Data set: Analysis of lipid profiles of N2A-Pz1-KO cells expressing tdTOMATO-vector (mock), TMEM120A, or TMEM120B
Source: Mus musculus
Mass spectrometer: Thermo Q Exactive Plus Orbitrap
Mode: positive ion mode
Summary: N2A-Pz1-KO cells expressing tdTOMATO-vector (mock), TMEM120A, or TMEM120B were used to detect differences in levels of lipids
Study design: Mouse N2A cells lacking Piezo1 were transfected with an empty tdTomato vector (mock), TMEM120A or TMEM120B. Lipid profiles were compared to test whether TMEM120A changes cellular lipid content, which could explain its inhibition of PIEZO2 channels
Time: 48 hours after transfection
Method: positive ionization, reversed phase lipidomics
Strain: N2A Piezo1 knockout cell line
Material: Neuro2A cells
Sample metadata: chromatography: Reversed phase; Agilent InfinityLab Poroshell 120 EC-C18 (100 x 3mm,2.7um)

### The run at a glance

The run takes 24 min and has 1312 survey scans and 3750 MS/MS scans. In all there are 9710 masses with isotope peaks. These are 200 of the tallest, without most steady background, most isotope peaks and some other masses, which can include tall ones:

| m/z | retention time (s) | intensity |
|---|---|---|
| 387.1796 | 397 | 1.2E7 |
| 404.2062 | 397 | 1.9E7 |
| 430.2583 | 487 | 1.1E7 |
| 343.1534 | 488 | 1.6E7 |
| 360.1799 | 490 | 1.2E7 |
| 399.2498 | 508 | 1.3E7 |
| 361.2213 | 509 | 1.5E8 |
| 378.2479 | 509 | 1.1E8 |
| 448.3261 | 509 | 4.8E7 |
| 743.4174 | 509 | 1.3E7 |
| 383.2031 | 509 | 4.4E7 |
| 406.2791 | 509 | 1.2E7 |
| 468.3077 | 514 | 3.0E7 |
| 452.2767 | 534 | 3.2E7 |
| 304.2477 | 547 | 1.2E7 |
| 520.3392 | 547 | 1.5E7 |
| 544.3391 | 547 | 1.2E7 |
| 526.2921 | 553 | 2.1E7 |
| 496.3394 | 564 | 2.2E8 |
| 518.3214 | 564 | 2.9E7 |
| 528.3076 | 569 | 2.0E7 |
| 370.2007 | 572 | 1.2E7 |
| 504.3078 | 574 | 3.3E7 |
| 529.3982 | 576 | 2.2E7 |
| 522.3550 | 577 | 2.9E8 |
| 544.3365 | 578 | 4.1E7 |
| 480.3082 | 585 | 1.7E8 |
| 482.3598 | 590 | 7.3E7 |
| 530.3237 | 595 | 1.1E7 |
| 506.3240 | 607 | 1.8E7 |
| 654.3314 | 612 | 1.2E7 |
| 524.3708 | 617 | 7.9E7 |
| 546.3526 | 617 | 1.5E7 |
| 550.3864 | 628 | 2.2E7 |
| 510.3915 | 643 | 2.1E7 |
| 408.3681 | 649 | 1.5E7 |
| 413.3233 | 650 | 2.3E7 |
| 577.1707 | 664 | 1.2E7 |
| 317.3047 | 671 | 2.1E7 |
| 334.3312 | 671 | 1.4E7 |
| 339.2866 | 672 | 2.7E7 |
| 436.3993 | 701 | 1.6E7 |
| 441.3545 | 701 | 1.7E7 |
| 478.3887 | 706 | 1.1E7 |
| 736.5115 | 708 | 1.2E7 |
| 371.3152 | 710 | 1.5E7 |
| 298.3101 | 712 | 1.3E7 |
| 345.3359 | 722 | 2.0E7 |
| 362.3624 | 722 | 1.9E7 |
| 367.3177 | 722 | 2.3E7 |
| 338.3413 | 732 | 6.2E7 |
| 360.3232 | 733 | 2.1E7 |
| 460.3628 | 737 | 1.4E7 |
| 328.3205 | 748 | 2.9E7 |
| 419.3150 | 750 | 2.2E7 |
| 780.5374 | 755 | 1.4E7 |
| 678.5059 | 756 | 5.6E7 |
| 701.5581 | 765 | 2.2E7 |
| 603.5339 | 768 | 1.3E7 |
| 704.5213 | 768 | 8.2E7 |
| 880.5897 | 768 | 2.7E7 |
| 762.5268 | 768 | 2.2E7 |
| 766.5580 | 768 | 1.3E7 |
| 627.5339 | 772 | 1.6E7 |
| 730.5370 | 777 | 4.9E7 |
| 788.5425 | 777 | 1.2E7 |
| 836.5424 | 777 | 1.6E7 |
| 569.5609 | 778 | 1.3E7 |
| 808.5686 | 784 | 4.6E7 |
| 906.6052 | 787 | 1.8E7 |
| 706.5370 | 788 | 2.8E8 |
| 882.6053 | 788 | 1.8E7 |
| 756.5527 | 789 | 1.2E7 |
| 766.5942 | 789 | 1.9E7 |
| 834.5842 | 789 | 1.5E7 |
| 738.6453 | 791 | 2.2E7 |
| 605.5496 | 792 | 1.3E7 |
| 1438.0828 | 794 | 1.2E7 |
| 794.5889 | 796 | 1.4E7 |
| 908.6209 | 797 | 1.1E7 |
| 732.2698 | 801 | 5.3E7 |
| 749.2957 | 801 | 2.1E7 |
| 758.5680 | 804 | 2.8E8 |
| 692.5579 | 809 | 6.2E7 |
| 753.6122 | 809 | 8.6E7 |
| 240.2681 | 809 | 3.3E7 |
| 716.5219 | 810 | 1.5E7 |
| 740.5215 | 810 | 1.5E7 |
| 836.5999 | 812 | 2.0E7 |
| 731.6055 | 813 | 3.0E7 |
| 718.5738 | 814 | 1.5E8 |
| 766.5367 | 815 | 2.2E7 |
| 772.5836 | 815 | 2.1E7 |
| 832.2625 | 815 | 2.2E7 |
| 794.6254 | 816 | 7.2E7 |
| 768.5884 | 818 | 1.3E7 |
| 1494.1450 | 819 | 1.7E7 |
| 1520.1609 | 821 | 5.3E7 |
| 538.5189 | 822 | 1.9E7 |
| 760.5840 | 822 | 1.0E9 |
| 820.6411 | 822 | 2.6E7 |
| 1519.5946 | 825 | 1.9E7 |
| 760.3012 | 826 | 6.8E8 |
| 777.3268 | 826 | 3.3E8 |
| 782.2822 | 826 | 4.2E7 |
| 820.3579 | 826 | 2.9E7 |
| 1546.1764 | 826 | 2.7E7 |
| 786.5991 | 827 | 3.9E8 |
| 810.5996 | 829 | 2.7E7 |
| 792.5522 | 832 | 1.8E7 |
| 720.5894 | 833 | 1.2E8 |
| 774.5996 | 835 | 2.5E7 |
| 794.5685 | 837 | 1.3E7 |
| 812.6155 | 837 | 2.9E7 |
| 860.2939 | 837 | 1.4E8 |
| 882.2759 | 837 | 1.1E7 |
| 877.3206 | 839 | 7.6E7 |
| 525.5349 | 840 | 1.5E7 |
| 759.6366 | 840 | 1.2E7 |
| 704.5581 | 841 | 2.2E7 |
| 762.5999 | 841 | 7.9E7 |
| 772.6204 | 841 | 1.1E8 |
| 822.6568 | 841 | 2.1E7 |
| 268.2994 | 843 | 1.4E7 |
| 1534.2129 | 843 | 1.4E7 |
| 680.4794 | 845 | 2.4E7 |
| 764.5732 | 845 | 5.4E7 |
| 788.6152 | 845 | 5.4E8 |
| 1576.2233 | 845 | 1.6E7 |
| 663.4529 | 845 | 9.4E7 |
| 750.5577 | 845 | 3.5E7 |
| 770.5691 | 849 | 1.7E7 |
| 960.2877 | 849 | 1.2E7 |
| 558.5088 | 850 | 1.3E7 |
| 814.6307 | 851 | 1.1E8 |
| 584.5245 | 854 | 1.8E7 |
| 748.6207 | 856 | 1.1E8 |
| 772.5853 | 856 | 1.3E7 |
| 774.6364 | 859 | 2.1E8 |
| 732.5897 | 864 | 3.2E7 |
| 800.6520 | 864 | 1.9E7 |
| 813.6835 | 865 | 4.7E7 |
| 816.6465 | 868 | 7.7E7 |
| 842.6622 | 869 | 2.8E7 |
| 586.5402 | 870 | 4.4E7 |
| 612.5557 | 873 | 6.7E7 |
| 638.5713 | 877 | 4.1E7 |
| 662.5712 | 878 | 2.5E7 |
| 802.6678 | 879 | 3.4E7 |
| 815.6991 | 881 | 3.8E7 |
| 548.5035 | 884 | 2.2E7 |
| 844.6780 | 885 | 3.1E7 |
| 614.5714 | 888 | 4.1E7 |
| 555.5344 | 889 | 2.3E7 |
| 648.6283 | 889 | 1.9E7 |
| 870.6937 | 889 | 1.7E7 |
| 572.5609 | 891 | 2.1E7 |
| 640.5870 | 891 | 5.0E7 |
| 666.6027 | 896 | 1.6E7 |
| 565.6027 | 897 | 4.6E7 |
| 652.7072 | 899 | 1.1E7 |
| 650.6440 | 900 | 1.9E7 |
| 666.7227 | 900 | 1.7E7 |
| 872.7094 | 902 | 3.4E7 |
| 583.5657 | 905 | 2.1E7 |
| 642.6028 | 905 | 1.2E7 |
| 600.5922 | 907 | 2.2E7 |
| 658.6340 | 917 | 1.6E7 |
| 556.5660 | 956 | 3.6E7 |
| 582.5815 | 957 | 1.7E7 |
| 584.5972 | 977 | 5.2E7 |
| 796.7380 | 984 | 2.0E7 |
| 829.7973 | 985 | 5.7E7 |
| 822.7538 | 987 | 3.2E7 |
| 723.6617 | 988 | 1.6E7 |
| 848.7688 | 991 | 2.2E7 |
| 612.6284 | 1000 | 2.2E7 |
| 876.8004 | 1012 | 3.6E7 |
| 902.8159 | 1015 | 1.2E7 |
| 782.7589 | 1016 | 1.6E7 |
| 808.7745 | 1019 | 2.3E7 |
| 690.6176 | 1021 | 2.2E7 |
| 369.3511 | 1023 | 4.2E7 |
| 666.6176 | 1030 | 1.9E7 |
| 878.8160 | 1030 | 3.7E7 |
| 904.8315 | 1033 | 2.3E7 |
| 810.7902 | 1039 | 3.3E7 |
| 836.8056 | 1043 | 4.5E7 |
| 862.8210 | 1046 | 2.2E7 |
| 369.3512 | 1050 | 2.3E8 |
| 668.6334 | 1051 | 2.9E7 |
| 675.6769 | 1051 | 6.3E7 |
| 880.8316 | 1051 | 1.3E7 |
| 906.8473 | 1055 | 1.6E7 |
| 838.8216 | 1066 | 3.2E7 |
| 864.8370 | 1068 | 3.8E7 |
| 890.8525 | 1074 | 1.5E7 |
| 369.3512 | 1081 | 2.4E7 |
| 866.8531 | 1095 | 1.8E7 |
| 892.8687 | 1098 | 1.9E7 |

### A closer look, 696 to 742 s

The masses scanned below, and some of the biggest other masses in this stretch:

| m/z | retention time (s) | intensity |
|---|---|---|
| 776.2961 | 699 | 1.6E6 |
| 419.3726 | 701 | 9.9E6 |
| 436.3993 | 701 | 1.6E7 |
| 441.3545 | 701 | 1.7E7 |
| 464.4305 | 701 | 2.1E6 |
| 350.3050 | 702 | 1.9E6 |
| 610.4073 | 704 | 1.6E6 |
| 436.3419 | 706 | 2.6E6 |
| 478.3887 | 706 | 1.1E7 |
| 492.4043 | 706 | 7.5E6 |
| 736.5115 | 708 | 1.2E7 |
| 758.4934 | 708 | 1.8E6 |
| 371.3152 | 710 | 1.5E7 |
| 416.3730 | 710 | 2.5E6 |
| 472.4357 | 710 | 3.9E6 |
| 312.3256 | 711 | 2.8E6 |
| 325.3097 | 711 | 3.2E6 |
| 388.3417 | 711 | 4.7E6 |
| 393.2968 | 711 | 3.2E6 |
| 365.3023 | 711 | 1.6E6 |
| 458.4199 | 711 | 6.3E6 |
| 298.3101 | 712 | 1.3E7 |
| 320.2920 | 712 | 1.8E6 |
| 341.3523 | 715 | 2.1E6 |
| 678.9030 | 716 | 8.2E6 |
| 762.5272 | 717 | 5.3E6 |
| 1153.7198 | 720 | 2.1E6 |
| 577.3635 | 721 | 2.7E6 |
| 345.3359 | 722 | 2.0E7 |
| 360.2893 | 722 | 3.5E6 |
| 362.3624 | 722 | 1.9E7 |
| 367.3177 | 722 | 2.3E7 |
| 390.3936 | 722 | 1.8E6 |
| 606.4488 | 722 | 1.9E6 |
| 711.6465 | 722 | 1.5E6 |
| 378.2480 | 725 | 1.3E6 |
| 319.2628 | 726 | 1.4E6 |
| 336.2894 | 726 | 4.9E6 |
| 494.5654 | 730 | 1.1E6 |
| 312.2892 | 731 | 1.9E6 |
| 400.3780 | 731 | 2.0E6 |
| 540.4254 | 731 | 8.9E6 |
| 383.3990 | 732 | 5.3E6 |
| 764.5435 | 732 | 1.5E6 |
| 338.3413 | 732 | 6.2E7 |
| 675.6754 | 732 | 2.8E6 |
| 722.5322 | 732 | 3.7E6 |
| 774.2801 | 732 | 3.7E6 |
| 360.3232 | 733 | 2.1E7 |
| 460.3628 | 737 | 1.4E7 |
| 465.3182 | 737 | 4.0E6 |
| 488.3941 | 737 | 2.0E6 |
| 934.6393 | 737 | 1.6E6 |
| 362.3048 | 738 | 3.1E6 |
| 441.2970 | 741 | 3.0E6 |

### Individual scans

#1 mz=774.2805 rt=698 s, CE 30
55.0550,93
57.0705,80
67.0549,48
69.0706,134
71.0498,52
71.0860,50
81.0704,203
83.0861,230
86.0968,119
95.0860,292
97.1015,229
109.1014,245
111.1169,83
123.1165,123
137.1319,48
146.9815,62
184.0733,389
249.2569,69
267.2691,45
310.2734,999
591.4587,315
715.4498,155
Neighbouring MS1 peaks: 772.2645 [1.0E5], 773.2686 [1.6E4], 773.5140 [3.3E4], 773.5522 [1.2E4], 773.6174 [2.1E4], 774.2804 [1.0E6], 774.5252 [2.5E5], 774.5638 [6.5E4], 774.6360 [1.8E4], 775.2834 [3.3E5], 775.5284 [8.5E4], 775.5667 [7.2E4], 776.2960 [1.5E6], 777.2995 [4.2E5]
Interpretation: By mass alone: 111.1169 C8H15+, 109.1014 C8H13+, 97.1015 C7H13+, 95.0860 C7H11+, 86.0968 C5H12N+, 83.0861 C6H11+, 81.0704 C6H9+.

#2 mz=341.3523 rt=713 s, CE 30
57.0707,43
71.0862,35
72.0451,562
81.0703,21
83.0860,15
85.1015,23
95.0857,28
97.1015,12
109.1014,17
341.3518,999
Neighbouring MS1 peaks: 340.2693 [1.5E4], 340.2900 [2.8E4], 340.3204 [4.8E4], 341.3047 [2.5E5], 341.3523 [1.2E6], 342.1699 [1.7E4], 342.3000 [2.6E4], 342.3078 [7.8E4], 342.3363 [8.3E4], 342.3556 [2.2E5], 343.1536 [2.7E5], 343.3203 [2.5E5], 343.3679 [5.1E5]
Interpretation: By mass alone: 95.0857 C7H11+, 71.0862 C5H11+.

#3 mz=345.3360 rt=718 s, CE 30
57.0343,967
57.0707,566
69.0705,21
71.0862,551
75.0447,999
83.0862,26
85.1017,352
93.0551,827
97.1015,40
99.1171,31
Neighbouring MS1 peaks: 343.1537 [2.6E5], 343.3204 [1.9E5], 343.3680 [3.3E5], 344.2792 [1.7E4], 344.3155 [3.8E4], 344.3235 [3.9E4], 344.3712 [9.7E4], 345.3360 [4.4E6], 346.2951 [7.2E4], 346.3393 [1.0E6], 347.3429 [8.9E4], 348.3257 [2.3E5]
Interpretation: [M+H]+ of MG O-18:0, C21H44O3; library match, given at the level the spectrum supports. Branching and the place of the chain on the backbone are not determined. Class: ether monoacylglycerol.
Peaks: 57.0343 C3H5O+; 57.0707 C4H9+; 71.0862 C5H11+; 75.0447 C3H7O2+; 83.0862 C6H11+; 85.1017 C6H13+; 93.0551 C3H9O3+; 97.1015 C7H13+; 99.1171 C7H15+

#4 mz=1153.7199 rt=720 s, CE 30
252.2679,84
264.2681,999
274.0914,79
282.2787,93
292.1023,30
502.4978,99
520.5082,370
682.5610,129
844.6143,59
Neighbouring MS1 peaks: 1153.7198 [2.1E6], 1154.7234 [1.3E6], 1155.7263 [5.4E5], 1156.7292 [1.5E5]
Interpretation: Ion formula C57H105N2O21+; adduct and structure open.

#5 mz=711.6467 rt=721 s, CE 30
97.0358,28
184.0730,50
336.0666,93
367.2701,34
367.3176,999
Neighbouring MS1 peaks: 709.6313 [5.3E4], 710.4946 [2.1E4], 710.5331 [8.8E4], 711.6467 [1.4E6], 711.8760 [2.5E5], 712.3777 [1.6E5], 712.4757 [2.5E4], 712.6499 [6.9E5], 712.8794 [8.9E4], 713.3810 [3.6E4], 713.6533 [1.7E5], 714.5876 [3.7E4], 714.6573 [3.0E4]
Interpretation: Comes out with scan 3, and together they fit one molecule, C21H44O3, as [M+H]+ there and [2M+Na]+ here. So this ion is probably C42H88NaO6+.

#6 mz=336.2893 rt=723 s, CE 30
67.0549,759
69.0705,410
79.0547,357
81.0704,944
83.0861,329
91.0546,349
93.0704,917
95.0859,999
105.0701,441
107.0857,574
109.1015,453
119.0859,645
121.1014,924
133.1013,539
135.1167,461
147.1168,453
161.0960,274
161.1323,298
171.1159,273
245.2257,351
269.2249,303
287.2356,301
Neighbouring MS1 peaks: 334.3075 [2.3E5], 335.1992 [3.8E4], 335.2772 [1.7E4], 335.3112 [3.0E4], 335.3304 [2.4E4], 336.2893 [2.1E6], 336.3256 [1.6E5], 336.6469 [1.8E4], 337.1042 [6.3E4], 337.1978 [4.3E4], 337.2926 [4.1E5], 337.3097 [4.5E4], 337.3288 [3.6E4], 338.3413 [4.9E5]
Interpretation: Tentatively the lipid FA 20:4 methyl ester (C21H34O2, [M+NH4]+).
Peaks: 67.0549 C5H7+; 69.0705 C5H9+; 79.0547 C6H7+; 81.0704 C6H9+; 83.0861 C6H11+; 91.0546 C7H7+; 93.0704 C7H9+; 95.0859 C7H11+; 105.0701 C8H9+; 107.0857 C8H11+; 109.1015 C8H13+; 119.0859 C9H11+; 121.1014 C9H13+; 133.1013 C10H13+; 135.1167 C10H15+; 147.1168 C11H15+; 161.0960 C11H13O+; 161.1323 C12H17+

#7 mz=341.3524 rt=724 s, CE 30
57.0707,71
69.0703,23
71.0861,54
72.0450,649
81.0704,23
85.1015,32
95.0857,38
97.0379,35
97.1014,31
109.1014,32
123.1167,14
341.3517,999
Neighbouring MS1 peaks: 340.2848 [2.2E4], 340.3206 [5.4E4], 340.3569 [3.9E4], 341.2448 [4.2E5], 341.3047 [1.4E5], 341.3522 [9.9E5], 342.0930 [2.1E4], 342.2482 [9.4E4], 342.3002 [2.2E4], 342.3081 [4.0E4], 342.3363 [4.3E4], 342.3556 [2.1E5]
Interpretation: Ion C21H45N2O+; neutral C21H44N2O, RDBE 1; structure open.
Peaks: 57.0707 C4H9+; 71.0861 C5H11+; 72.0450 C3H6NO+; 85.1015 C6H13+; 95.0857 C7H11+; 97.1014 C7H13+; 109.1014 C8H13+; 341.3517 C21H45N2O+ precursor

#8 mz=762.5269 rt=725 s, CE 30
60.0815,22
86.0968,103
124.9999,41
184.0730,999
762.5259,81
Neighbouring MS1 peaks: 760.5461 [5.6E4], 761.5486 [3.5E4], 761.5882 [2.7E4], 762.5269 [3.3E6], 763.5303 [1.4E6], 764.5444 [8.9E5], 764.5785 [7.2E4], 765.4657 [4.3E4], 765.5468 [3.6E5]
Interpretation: Ion C40H77NO10P+, likely [M]+ of C40H77NO10P; structure open.
Peaks: 86.0968 C5H12N+; 124.9999 C2H6O4P+; 184.0730 C5H15NO4P+; 762.5259 C40H77NO10P+ precursor

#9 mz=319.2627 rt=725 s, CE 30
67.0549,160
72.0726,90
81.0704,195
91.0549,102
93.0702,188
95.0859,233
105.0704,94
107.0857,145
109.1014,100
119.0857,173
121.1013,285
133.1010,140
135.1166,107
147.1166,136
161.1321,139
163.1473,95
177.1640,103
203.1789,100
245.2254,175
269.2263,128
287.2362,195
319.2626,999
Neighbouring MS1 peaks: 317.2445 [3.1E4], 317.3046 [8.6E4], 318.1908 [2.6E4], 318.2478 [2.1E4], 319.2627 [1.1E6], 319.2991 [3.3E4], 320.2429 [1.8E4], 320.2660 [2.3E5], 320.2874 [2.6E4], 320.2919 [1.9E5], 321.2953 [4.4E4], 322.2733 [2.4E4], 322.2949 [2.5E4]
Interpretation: Appears at about the same time as scan 6, and together they fit one molecule, C21H34O2, as [M+NH4]+ there and [M+H]+ here. Going by this scan only: Tentatively the lipid FA 20:3;O methyl ester (C21H36O3, [M+H-H2O]+).
Peaks: 67.0549 C5H7+; 81.0704 C6H9+; 91.0549 C7H7+; 93.0702 C7H9+; 95.0859 C7H11+; 105.0704 C8H9+; 107.0857 C8H11+; 109.1014 C8H13+; 119.0857 C9H11+; 121.1013 C9H13+; 133.1010 C10H13+; 135.1166 C10H15+; 147.1166 C11H15+; 161.1321 C12H17+; 177.1640 C13H21+; 203.1789 C15H23+; 269.2263 C20H29+; 319.2626 C21H35O2+ precursor

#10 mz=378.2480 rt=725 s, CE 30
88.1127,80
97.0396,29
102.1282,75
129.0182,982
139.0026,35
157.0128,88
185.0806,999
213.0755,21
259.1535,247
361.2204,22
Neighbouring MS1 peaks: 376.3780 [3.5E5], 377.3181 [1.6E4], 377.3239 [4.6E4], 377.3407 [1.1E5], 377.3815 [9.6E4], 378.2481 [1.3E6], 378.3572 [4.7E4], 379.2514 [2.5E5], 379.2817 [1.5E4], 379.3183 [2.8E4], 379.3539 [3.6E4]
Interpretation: Ion formula C18H36NO7+; adduct and structure open. Class: Carboxylic acids and derivatives.
Peaks: 129.0182 C5H5O4+; 157.0128 C6H5O5+; 185.0806 C9H13O4+

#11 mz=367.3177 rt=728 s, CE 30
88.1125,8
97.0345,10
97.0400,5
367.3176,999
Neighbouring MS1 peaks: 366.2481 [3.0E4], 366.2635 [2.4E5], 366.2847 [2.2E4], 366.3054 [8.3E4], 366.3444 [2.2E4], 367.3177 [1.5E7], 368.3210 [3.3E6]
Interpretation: Comes out with scan 3, and together they fit one molecule, C21H44O3, as [M+H]+ there and [M+Na]+ here. The ion is then C21H44NaO3+.

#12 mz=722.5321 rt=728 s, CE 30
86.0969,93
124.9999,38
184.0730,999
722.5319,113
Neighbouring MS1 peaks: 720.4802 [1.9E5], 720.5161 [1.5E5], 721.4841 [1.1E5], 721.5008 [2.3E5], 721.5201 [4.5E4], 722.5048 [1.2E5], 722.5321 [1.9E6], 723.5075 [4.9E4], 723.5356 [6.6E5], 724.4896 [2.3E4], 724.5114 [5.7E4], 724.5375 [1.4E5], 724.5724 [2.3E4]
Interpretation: Tentatively the lipid PC 30:0;O (C38H76NO9P, [M+H]+).
Peaks: 86.0969 C5H12N+; 184.0730 C5H15NO4P+; 722.5319 C38H77NO9P+ precursor

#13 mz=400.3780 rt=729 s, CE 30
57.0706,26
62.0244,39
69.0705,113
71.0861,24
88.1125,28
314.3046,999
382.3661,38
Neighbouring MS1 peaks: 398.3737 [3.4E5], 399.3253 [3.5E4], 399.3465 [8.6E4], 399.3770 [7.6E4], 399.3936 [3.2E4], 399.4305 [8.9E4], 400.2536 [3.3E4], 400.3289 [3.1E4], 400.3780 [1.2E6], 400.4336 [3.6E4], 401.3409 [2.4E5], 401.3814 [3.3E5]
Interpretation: Ion formula C24H50NO3+; adduct and structure open.

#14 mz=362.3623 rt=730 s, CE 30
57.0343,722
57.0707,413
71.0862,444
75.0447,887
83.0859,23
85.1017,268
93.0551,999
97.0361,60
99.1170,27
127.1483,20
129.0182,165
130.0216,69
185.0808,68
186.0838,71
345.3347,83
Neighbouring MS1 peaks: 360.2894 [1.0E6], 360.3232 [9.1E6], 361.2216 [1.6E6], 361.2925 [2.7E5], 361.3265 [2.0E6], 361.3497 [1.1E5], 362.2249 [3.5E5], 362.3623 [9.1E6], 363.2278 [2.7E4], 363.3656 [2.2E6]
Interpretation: Comes out with scan 3, and together they fit one molecule, C21H44O3, as [M+H]+ there and [M+NH4]+ here. [M+NH4]+ of MG O-18:0, C21H44O3.
Peaks: 57.0343 C3H5O+; 57.0707 C4H9+; 71.0862 C5H11+; 75.0447 C3H7O2+; 85.1017 C6H13+; 93.0551 C3H9O3+

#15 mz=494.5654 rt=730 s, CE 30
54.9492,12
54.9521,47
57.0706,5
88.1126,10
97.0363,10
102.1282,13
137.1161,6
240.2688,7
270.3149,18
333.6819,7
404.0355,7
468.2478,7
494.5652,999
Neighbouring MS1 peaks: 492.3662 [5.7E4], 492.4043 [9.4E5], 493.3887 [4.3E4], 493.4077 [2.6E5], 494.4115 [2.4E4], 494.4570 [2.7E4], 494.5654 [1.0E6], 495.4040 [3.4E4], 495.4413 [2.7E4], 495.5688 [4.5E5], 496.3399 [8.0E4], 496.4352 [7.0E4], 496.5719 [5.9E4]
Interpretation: By mass alone: 102.1282 C6H16N+, 88.1126 C5H14N+.

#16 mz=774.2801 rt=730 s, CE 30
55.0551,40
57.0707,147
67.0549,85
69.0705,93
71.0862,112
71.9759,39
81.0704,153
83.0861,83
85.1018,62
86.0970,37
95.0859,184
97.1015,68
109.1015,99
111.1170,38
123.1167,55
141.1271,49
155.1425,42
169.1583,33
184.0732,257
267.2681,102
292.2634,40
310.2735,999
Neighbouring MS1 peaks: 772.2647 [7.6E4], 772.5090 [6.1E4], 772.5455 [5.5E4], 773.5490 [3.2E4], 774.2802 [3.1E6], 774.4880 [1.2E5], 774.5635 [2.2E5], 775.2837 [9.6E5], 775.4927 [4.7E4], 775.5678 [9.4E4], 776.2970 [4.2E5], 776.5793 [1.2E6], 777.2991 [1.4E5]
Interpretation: By mass alone: 123.1167 C9H15+, 109.1015 C8H13+, 97.1015 C7H13+, 95.0859 C7H11+, 85.1018 C6H13+, 83.0861 C6H11+, 81.0704 C6H9+.

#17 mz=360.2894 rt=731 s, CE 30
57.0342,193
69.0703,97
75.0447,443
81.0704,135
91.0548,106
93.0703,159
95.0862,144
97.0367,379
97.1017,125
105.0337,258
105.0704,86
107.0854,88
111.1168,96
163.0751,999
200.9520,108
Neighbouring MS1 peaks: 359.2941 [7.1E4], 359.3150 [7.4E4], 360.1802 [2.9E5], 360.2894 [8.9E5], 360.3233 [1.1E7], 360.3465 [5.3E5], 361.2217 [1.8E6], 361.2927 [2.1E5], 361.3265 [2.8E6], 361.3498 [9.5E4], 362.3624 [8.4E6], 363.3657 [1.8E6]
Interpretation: Ion formula probably C23H38NO2+. The spectrum may be mixed.
Peaks: 57.0342 C3H5O+; 69.0703 C5H9+; 75.0447 C3H7O2+; 81.0704 C6H9+; 91.0548 C7H7+; 93.0703 C7H9+; 95.0862 C7H11+; 97.1017 C7H13+; 105.0337 C7H5O+; 105.0704 C8H9+; 107.0854 C8H11+; 111.1168 C8H15+; 163.0751 C10H11O2+

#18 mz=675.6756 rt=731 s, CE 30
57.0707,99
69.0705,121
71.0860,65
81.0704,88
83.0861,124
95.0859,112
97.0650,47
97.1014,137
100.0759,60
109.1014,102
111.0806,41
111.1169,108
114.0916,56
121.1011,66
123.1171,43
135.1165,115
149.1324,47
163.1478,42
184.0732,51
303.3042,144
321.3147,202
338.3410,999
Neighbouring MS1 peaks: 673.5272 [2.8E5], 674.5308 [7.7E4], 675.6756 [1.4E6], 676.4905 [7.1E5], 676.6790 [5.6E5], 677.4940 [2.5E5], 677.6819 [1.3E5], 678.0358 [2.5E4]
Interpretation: Ion formula probably C44H87N2O2+.

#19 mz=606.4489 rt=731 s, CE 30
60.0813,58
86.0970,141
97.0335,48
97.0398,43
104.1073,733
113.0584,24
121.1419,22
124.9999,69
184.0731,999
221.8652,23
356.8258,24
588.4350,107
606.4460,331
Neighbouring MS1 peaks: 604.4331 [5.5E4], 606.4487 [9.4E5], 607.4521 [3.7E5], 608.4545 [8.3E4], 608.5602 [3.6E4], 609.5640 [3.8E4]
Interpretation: LPC 24:1, C32H64NO7P, [M+H]+; lysophosphatidylcholine by its class-specific fragments.
Peaks: 60.0813 C3H10N+; 86.0970 C5H12N+; 104.1073 C5H14NO+; 124.9999 C2H6O4P+; 184.0731 C5H15NO4P+; 606.4460 C32H65NO7P+ precursor

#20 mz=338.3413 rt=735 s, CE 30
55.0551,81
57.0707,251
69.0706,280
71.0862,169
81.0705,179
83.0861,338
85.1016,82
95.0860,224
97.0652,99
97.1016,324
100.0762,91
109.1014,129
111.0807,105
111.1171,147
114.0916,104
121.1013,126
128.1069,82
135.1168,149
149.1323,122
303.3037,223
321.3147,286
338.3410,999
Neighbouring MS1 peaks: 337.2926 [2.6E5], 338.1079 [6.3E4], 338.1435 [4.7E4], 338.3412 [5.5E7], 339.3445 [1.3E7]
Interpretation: Probably FA 22:1 amide, C22H43NO, as [M+H]+.
Peaks: 55.0551 C4H7+; 57.0707 C4H9+; 69.0706 C5H9+; 71.0862 C5H11+; 81.0705 C6H9+; 83.0861 C6H11+; 85.1016 C6H13+; 95.0860 C7H11+; 97.0652 C6H9O+; 97.1016 C7H13+; 100.0762 C5H10NO+; 109.1014 C8H13+; 111.0807 C7H11O+; 111.1171 C8H15+; 114.0916 C6H12NO+; 121.1013 C9H13+; 128.1069 C7H14NO+; 135.1168 C10H15+; 149.1323 C11H17+; 338.3410 C22H44NO+ precursor

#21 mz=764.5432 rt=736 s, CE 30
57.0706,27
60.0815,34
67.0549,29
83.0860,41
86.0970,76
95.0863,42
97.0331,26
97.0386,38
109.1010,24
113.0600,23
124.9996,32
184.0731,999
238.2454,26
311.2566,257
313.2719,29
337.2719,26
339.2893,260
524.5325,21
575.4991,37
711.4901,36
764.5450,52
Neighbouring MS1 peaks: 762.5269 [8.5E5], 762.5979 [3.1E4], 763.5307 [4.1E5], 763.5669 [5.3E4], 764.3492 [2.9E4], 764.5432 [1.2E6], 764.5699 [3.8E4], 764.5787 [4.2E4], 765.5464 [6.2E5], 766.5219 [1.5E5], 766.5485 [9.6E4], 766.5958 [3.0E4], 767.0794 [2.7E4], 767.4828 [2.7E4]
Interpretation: [M+H]+ of PS 34:0, C40H78NO10P.
Peaks: 83.0860 C6H11+; 86.0970 C5H12N+; 95.0863 C7H11+; 184.0731 C5H15NO4P+; 339.2893 C21H39O3+; 764.5450 C40H79NO10P+ precursor

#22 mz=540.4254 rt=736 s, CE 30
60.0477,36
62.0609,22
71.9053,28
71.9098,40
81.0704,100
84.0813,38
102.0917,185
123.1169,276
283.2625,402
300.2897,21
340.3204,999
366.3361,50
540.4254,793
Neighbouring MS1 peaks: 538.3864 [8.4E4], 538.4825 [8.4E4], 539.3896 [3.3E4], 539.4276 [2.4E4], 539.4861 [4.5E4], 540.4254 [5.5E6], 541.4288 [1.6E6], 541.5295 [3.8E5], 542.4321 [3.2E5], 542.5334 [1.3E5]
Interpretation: Ion C31H58NO6+, likely [M+H]+ of C31H57NO6; structure open.

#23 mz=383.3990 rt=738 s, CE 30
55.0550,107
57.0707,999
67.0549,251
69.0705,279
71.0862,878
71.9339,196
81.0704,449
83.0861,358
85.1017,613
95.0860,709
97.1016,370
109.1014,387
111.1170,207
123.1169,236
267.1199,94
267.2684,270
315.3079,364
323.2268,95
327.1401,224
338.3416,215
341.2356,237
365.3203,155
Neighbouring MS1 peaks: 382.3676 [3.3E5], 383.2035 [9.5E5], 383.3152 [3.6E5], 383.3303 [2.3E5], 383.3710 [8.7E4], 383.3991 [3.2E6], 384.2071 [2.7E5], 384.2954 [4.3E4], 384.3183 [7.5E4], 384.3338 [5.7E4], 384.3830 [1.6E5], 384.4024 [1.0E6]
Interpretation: Mass differences fit C2H7N to 338.3416. By mass alone: 123.1169 C9H15+, 111.1170 C8H15+, 109.1014 C8H13+, 97.1016 C7H13+, 95.0860 C7H11+, 85.1017 C6H13+, 83.0861 C6H11+, 81.0704 C6H9+.

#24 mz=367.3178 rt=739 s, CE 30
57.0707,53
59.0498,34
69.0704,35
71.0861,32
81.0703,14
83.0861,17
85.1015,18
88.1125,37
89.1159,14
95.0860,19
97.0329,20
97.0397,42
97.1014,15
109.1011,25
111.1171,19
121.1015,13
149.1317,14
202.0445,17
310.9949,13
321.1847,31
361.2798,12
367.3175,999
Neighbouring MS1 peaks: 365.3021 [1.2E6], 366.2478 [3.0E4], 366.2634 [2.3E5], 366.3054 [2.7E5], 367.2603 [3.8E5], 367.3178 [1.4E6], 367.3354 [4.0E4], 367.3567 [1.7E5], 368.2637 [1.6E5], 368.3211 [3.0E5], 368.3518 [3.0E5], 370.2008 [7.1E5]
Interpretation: This mass peaks at the same time as that of scan 3, and the two masses fit one molecule, C21H44O3, as [M+H]+ there and [M+Na]+ here. [M+Na]+ of MG O-18:0, C21H44O3. This ion alone may not settle the call.
Peaks: 57.0707 C4H9+; 59.0498 C3H7O+; 69.0704 C5H9+; 71.0861 C5H11+; 81.0703 C6H9+; 83.0861 C6H11+; 85.1015 C6H13+; 95.0860 C7H11+; 97.1014 C7H13+; 109.1011 C8H13+; 111.1171 C8H15+; 121.1015 C9H13+; 367.3175 C21H44NaO3+ precursor

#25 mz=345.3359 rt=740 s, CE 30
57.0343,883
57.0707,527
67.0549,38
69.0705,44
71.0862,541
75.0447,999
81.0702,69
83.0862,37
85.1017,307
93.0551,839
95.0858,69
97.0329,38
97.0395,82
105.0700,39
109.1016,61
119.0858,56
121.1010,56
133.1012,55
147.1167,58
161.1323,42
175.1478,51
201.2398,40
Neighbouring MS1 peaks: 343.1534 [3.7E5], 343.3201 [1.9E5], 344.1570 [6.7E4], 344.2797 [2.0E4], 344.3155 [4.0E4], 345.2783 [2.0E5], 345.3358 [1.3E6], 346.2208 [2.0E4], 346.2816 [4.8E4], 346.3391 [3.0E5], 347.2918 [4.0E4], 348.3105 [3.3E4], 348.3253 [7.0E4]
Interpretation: [M+H]+ of MG O-18:0, C21H44O3.
Peaks: 57.0343 C3H5O+; 57.0707 C4H9+; 69.0705 C5H9+; 71.0862 C5H11+; 75.0447 C3H7O2+; 81.0702 C6H9+; 85.1017 C6H13+; 93.0551 C3H9O3+; 95.0858 C7H11+; 109.1016 C8H13+; 121.1010 C9H13+

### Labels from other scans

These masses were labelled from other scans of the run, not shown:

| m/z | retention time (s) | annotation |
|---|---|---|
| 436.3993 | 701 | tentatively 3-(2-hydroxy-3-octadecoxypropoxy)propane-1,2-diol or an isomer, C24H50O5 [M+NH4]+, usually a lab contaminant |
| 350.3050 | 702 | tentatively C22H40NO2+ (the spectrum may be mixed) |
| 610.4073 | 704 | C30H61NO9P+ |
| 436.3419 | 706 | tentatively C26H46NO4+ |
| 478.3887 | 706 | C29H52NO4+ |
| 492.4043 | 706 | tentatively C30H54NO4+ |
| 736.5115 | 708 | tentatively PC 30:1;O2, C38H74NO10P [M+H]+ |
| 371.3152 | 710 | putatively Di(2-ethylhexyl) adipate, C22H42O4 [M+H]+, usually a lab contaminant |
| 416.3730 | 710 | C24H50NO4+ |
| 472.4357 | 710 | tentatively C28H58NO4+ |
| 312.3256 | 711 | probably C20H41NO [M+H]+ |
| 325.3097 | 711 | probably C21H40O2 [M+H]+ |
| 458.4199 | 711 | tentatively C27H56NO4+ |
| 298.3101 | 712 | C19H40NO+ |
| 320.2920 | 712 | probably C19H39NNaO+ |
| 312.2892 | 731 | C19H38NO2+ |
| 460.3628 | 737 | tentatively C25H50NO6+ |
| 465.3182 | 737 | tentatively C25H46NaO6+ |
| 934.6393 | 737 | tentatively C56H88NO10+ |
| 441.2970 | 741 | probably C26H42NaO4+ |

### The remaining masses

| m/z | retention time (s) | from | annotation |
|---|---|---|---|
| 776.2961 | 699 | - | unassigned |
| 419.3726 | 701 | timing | probably [M+H]+ of the molecule that gives 436.3993 (C24H50O5), usually a lab contaminant |
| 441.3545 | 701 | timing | probably [M+Na]+ of the molecule that gives 436.3993 (C24H50O5), usually a lab contaminant |
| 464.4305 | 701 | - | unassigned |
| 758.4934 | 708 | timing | probably [M+Na]+ of the molecule that gives 736.5115 (tentatively PC 30:1;O2) |
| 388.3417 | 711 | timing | probably [M+NH4]+ of the molecule that gives 371.3152 (putatively Di(2-ethylhexyl) adipate), usually a lab contaminant |
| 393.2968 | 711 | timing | probably [M+Na]+ of the molecule that gives 371.3152 (putatively Di(2-ethylhexyl) adipate), usually a lab contaminant |
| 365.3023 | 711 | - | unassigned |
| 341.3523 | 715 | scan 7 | C21H45N2O+ |
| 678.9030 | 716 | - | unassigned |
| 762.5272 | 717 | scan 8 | probably C40H77NO10P [M]+ |
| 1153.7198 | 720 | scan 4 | probably C57H105N2O21+ |
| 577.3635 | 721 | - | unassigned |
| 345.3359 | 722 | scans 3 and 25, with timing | probably [M+H]+ of the molecule that gives 367.3177 (likely MG O-18:0) |
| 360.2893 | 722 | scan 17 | tentatively C23H38NO2+ (the spectrum may be mixed) |
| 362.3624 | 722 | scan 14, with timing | probably [M+NH4]+ of the molecule that gives 367.3177 (likely MG O-18:0) |
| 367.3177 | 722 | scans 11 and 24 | likely MG O-18:0, C21H44O3 [M+Na]+ |
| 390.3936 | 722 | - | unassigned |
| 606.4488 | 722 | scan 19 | LPC 24:1, C32H64NO7P [M+H]+ |
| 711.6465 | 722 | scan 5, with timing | probably [2M+Na]+ of the molecule that gives 367.3177 (likely MG O-18:0) |
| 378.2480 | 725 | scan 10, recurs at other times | C18H36NO7+ (perhaps background, or a peak's tail) |
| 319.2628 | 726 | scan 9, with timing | tentatively FA 20:3;O methyl ester, C21H36O3 [M+H-H2O]+, though it may just be [M+H]+ of the molecule that gives 336.2894 (tentatively FA 20:4 methyl ester) |
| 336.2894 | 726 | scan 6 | tentatively FA 20:4 methyl ester, C21H34O2 [M+NH4]+ |
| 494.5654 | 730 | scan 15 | unassigned |
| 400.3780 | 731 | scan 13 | probably C24H50NO3+ |
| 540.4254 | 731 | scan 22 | probably C31H57NO6 [M+H]+ |
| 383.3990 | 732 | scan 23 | unassigned |
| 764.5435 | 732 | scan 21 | PS 34:0, C40H78NO10P [M+H]+ |
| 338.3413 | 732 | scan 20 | likely FA 22:1 amide, C22H43NO [M+H]+, usually a lab contaminant |
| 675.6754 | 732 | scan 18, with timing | probably [2M+H]+ of the molecule that gives 338.3413 (likely FA 22:1 amide), usually a lab contaminant |
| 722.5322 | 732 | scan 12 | tentatively PC 30:0;O, C38H76NO9P [M+H]+ |
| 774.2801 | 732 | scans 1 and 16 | unassigned |
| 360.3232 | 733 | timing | probably [M+Na]+ of the molecule that gives 338.3413 (likely FA 22:1 amide), usually a lab contaminant |
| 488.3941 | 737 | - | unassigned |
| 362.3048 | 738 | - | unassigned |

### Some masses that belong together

- At 701 s, 3 masses probably come from one molecule, tentatively 3-(2-hydroxy-3-octadecoxypropoxy)propane-1,2-diol or an isomer (C24H50O5), usually a lab contaminant: 436.3993 [M+NH4]+, 419.3726 [M+H]+ and 441.3545 [M+Na]+.
- At 708 s, 2 masses probably come from one molecule, tentatively PC 30:1;O2 (C38H74NO10P): 736.5115 [M+H]+ and 758.4934 [M+Na]+.
- At 710 s, 3 masses probably come from one molecule, putatively Di(2-ethylhexyl) adipate (C22H42O4), usually a lab contaminant: 371.3152 [M+H]+, 393.2968 [M+Na]+ and 388.3417 [M+NH4]+.
- At 722 s, 4 masses probably come from one molecule, likely MG O-18:0 (C21H44O3): 367.3177 [M+Na]+, 345.3359 [M+H]+, 362.3624 [M+NH4]+ and 711.6465 [2M+Na]+.
- At 732 s, 3 masses probably come from one molecule, likely FA 22:1 amide (C22H43NO), usually a lab contaminant: 338.3413 [M+H]+, 360.3232 [M+Na]+ and 675.6754 [2M+H]+.